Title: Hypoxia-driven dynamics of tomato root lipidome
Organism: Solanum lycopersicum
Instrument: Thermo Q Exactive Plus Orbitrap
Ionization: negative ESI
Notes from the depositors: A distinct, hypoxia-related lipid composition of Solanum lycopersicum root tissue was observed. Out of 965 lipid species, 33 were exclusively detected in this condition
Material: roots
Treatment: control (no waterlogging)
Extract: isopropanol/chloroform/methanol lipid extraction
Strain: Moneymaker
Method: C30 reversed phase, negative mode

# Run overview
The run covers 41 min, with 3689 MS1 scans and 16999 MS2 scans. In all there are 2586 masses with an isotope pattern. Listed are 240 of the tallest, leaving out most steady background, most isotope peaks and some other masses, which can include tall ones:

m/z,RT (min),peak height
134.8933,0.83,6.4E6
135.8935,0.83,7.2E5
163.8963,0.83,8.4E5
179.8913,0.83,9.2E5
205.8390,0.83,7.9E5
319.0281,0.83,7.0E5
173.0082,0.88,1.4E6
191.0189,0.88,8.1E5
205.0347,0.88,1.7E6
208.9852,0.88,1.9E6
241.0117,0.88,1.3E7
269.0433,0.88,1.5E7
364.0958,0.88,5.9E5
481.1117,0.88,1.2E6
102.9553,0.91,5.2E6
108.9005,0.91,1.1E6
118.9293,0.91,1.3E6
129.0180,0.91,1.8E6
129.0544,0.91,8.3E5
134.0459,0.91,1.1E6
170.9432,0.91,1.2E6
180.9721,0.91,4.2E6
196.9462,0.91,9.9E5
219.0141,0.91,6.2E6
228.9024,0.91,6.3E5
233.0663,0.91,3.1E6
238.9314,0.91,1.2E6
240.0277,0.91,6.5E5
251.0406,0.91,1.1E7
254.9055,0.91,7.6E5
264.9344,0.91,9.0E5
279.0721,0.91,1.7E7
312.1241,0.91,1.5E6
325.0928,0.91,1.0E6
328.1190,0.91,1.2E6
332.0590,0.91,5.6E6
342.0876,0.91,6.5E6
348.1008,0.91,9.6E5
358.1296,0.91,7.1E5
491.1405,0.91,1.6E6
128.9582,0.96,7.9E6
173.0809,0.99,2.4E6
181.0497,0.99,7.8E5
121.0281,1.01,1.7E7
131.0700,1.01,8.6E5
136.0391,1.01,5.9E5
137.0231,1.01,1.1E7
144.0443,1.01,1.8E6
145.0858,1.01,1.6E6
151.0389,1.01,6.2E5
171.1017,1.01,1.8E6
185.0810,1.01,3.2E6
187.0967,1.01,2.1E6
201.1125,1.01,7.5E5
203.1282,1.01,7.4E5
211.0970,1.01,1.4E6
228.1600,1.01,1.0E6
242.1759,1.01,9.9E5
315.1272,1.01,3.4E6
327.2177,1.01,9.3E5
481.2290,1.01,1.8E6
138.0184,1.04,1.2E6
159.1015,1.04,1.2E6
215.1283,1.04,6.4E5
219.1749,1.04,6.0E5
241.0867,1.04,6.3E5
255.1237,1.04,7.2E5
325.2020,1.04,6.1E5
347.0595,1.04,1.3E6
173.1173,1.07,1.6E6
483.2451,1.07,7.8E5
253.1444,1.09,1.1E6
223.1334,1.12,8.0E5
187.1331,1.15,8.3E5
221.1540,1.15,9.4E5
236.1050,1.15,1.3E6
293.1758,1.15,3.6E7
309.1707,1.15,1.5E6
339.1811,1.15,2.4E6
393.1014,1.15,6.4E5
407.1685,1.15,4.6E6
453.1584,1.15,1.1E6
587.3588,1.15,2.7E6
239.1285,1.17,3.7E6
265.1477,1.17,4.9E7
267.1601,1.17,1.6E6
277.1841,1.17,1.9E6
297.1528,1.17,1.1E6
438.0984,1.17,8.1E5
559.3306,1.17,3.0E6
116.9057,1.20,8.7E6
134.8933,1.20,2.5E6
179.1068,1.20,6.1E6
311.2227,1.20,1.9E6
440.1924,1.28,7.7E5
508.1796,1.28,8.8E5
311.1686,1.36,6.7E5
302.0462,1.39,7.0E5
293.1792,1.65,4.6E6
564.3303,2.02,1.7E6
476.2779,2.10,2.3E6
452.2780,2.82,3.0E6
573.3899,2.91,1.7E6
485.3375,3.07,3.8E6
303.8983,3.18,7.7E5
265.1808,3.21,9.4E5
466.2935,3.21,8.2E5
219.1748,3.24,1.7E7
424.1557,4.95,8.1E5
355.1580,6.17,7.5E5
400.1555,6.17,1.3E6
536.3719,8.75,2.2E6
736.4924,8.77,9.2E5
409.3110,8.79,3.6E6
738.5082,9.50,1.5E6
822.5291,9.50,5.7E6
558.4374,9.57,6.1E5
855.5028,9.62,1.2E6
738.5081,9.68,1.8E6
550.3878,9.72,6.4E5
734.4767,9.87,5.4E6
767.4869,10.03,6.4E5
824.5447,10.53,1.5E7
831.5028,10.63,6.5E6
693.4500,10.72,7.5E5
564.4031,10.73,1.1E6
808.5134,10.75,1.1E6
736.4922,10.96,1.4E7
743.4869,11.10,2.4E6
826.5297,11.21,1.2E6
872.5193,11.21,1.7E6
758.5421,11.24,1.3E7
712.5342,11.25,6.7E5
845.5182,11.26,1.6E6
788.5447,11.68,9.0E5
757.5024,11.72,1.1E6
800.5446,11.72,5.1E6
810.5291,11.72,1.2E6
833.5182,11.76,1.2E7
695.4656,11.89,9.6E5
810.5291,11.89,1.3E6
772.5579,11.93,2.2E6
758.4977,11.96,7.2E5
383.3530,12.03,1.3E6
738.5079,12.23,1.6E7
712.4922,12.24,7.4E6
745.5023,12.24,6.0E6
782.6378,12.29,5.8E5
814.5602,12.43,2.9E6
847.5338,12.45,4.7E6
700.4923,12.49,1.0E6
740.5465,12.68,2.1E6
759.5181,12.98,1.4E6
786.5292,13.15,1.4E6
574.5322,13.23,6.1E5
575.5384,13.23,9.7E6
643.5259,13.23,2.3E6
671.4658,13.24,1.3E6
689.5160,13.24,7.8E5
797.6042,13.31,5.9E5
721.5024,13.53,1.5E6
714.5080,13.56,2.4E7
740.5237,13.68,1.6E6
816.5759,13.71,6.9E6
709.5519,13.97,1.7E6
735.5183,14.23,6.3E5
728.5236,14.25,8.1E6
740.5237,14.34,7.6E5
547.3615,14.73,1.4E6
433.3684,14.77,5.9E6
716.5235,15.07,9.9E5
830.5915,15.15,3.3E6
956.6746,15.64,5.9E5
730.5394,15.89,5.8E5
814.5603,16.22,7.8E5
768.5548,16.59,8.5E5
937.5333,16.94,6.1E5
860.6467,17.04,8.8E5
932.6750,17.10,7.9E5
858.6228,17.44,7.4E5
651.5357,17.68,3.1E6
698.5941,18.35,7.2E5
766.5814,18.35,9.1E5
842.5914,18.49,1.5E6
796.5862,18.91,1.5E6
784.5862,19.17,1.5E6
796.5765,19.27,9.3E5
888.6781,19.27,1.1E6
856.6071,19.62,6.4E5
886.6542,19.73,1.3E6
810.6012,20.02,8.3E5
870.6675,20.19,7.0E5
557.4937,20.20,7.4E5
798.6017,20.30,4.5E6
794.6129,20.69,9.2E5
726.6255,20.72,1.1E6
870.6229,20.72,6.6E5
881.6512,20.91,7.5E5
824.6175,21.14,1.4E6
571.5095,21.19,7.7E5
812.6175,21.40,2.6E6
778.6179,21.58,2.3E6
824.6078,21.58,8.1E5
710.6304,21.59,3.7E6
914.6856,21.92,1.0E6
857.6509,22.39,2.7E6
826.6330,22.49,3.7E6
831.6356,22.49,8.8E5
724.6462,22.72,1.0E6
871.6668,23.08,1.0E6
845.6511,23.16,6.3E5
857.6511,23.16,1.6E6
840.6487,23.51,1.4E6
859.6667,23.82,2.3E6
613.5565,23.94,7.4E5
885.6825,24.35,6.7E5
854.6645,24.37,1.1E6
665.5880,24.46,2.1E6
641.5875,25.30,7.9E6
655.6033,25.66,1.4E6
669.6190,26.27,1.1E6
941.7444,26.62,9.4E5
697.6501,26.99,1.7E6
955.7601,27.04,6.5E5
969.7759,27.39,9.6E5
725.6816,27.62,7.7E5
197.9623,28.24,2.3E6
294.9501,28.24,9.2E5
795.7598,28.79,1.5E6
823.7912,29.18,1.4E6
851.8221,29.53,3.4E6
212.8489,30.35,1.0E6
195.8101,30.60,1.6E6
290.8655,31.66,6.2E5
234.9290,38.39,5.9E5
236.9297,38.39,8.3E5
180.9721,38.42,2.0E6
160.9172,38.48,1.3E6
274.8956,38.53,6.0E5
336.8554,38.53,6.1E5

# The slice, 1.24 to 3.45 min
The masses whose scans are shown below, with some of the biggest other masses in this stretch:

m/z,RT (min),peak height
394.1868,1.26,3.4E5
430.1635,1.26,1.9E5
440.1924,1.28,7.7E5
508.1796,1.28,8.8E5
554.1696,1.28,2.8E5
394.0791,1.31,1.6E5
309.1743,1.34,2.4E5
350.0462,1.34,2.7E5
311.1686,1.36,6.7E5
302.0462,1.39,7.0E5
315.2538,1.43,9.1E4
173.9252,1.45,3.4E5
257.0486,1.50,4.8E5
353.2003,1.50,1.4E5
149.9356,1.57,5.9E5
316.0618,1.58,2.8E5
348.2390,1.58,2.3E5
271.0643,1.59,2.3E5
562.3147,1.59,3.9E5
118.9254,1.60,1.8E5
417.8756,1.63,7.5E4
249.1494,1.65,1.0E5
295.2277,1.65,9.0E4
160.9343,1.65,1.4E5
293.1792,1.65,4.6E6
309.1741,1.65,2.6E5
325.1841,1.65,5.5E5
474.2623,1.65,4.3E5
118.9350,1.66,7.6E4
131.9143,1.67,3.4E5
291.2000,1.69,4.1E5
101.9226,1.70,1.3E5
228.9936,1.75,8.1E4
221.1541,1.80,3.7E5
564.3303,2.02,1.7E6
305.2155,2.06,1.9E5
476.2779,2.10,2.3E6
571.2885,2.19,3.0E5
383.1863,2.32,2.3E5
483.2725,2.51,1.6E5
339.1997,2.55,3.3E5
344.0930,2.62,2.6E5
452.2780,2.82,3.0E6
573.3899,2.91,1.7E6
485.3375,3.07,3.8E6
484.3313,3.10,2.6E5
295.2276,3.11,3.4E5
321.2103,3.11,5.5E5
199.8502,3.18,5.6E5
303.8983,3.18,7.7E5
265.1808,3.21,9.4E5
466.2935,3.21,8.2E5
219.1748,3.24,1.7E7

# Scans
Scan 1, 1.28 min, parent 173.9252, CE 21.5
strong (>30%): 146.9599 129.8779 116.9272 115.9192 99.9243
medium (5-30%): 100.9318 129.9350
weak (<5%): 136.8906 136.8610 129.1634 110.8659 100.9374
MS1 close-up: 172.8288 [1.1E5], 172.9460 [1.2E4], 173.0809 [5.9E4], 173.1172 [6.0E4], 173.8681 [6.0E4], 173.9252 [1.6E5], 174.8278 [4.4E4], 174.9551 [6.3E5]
Reads as inorganic or metal-containing ion.

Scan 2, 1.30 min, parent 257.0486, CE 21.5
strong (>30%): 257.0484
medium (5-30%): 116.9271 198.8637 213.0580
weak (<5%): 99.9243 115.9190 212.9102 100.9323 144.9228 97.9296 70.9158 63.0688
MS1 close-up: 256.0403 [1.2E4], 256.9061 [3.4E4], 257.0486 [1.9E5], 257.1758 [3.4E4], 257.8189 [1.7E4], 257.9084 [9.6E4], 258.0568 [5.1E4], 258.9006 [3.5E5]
Reads as inorganic or metal-containing ion.

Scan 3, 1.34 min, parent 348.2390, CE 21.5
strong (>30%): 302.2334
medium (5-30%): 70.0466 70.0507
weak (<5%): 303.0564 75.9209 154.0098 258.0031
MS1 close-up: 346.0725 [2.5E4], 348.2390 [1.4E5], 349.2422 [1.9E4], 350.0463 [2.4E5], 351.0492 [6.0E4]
The ion is C17H34NO6-.
Fragment ions:
m/z 302.2334 C16H32NO4- (loss of CH2O2)

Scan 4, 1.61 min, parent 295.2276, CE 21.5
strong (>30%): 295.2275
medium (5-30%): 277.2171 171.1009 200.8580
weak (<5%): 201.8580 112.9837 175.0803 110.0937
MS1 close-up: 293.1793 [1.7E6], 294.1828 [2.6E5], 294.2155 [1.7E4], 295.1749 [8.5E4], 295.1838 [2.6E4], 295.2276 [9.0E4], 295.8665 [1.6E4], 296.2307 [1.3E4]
The ion is C18H31O3-. The spectrum may be mixed.

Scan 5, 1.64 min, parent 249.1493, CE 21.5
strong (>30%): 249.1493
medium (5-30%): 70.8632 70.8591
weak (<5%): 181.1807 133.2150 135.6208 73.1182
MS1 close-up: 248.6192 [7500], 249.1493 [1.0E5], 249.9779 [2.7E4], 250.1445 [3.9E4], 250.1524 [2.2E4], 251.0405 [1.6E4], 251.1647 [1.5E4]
Ion formula probably C15H21O3-. A better scan would help confirm this.

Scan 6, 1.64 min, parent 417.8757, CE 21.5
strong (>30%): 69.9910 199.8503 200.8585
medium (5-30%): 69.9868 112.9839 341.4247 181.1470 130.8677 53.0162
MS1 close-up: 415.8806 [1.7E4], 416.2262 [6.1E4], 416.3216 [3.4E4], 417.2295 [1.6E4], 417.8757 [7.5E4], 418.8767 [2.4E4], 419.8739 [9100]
Reads as inorganic or metal-containing ion. A better scan would help confirm this.

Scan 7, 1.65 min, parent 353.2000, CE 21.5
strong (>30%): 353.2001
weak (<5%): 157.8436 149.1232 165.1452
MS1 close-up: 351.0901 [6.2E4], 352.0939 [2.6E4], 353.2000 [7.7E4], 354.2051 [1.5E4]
Ion formula probably C16H33O6S-. This ion alone may not settle the call.

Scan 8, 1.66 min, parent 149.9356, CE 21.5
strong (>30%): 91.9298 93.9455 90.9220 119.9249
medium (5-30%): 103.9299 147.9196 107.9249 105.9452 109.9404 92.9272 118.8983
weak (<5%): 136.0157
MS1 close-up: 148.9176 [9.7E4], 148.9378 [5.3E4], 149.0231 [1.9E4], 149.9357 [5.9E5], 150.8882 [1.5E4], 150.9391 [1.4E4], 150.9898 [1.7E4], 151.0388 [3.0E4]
Reads as inorganic or metal-containing ion.

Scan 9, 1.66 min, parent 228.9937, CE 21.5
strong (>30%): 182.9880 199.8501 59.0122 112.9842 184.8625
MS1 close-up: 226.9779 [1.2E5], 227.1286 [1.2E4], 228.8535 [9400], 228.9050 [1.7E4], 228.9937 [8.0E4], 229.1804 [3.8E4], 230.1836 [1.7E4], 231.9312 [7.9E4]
Ion formula probably C4H3F6O4-. This ion alone may not settle the call.

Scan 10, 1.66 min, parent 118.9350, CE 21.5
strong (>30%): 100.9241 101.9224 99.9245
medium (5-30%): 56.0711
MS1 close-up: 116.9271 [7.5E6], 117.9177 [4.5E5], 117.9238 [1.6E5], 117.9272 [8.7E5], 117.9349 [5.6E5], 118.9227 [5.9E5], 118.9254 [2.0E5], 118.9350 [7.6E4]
Reads as inorganic or metal-containing ion. A better scan would help confirm this. The spectrum may be mixed.

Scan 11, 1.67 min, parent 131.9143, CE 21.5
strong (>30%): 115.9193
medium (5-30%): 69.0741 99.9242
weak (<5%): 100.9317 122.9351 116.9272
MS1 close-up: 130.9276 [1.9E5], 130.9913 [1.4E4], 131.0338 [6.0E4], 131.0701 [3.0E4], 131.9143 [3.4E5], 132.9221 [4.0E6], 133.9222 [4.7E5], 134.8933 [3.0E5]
Reads as inorganic or metal-containing ion. A better scan would help confirm this.

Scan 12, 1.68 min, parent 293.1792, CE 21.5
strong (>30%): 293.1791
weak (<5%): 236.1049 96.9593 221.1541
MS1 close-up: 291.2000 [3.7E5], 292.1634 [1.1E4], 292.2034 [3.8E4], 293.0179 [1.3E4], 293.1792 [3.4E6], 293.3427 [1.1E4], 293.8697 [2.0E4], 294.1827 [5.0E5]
C14H29O4S-; most likely C14H30O4S as [M-H]-. No structure assigned.
Possible structures for C14H30O4S [M-H]- (probability):
Myristyl sulfate, CCCCCCCCCCCCCCOS(=O)(=O)O (0.28)
sodium-tetradecyl-sulfate, CCCCC(CC)CCC(CC(C)C)OS(=O)(=O)O (0.16)
not listed (0.56)
Fragment ions:
m/z 96.9593 HO4S- (loss of C14H28)
m/z 221.1541 C14H21O2-
m/z 293.1791 C14H29O4S- (precursor)

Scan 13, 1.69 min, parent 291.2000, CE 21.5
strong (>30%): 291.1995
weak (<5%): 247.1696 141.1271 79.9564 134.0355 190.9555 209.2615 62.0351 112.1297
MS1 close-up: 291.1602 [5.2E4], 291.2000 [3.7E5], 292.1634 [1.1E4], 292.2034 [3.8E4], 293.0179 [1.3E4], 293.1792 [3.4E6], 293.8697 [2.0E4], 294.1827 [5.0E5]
Ion formula probably C15H31O3S-. A better scan would help confirm this.

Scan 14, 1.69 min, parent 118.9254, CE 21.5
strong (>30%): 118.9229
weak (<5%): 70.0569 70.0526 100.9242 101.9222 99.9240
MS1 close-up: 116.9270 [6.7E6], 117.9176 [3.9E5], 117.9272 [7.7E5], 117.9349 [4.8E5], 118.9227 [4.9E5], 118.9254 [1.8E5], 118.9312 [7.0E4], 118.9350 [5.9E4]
Reads as inorganic or metal-containing ion. A better scan would help confirm this.

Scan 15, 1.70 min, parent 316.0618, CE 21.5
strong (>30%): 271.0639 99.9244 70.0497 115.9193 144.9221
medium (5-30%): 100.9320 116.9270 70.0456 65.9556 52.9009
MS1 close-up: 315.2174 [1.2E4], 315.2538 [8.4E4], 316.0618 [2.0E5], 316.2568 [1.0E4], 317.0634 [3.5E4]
Reads as inorganic or metal-containing ion.

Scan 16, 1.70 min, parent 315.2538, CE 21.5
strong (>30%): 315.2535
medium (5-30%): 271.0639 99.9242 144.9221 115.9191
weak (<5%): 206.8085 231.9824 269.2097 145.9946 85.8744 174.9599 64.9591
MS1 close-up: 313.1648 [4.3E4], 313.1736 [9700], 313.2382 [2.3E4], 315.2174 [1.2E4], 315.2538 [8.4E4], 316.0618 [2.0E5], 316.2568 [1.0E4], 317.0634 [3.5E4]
Ion formula probably C18H35O4-. A better scan would help confirm this.

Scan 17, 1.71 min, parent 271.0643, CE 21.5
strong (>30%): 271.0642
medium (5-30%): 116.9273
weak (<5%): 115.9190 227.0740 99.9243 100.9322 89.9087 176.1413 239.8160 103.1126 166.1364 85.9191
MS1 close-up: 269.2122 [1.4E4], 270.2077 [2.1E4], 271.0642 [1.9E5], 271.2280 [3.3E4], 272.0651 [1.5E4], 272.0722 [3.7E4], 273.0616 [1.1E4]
Reads as inorganic or metal-containing ion.

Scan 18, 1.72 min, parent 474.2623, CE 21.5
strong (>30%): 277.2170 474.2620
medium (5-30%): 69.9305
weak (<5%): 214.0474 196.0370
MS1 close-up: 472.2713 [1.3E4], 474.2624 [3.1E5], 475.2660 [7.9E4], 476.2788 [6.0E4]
Lipid LPE 18:3 (C23H42NO7P, [M-H]-); chains and positions are not fixed.
Fragment ions:
m/z 277.2170 C18H29O2- (loss of C5H12NO5P)
m/z 474.2620 C23H41NO7P- (precursor)

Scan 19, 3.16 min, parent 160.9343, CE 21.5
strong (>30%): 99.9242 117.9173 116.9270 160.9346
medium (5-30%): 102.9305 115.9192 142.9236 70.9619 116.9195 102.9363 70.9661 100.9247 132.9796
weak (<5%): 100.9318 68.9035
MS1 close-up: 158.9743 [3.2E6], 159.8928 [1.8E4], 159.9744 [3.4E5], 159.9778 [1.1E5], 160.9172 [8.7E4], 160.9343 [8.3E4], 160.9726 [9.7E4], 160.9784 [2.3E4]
Reads as inorganic or metal-containing ion. The spectrum may be mixed.

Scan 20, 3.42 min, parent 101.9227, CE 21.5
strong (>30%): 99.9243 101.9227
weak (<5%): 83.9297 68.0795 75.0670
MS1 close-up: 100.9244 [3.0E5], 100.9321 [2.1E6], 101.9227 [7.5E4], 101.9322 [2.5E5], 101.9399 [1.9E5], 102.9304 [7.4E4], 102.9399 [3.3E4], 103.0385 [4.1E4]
Reads as inorganic or metal-containing ion. The spectrum may be mixed.

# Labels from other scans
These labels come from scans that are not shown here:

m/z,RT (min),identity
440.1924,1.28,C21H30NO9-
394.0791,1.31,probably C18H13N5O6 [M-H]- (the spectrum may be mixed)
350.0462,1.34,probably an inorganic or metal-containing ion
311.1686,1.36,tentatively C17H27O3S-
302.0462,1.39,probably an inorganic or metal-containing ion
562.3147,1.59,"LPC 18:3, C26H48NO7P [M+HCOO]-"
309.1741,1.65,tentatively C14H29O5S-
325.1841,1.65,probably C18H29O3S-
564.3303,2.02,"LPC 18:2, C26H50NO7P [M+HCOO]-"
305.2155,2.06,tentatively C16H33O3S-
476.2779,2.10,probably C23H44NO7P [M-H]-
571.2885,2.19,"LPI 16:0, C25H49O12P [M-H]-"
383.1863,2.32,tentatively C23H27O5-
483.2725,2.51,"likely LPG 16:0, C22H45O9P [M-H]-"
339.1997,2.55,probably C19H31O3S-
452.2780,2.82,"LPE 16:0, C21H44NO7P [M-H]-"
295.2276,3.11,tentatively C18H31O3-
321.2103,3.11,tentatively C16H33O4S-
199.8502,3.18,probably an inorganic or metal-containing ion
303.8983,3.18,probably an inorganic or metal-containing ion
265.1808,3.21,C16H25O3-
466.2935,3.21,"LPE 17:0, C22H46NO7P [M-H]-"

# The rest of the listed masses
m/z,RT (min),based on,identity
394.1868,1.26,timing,probably [M-H]- of the molecule that gives 440.1924 (C20H29NO7)
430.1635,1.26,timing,probably [M+Cl]- of the molecule that gives 440.1924 (C20H29NO7)
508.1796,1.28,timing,probably [M+HCOO+HCOONa]- of the molecule that gives 440.1924 (C20H29NO7)
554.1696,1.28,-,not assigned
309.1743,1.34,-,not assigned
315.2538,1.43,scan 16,tentatively C18H35O4-
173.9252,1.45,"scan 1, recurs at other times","probably an inorganic or metal-containing ion (perhaps background, or a peak's tail)"
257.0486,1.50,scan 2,probably an inorganic or metal-containing ion
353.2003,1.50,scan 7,tentatively C16H33O6S-
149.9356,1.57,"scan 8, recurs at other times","probably an inorganic or metal-containing ion (perhaps background, or a peak's tail)"
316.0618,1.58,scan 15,probably an inorganic or metal-containing ion
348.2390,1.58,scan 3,C17H34NO6-
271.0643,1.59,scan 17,probably an inorganic or metal-containing ion
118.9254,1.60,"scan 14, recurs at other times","probably an inorganic or metal-containing ion (perhaps background, or a peak's tail)"
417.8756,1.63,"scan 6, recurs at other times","probably an inorganic or metal-containing ion (perhaps background, or a peak's tail)"
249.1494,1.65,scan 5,tentatively C15H21O3-
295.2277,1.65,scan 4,probably C18H31O3- (the spectrum may be mixed)
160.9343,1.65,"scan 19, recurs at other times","probably an inorganic or metal-containing ion (perhaps background, or a peak's tail)"
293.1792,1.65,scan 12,probably C14H30O4S [M-H]-
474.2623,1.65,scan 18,"LPE 18:3, C23H42NO7P [M-H]-"
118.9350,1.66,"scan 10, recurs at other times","probably an inorganic or metal-containing ion (perhaps background, or a peak's tail)"
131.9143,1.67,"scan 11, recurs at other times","probably an inorganic or metal-containing ion (perhaps background, or a peak's tail)"
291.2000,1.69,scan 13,tentatively C15H31O3S-
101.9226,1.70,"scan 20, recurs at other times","probably an inorganic or metal-containing ion (perhaps background, or a peak's tail)"
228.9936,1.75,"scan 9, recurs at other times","tentatively C4H3F6O4- (perhaps background, or a peak's tail)"
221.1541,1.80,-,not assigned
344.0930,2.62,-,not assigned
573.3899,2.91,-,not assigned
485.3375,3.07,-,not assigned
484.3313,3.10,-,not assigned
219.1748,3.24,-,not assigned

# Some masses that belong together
- At 1.28 min, 4 masses probably come from one molecule, C20H29NO7: 440.1924 [M+HCOO]-, 394.1868 [M-H]-, 430.1635 [M+Cl]- and 508.1796 [M+HCOO+HCOONa]-.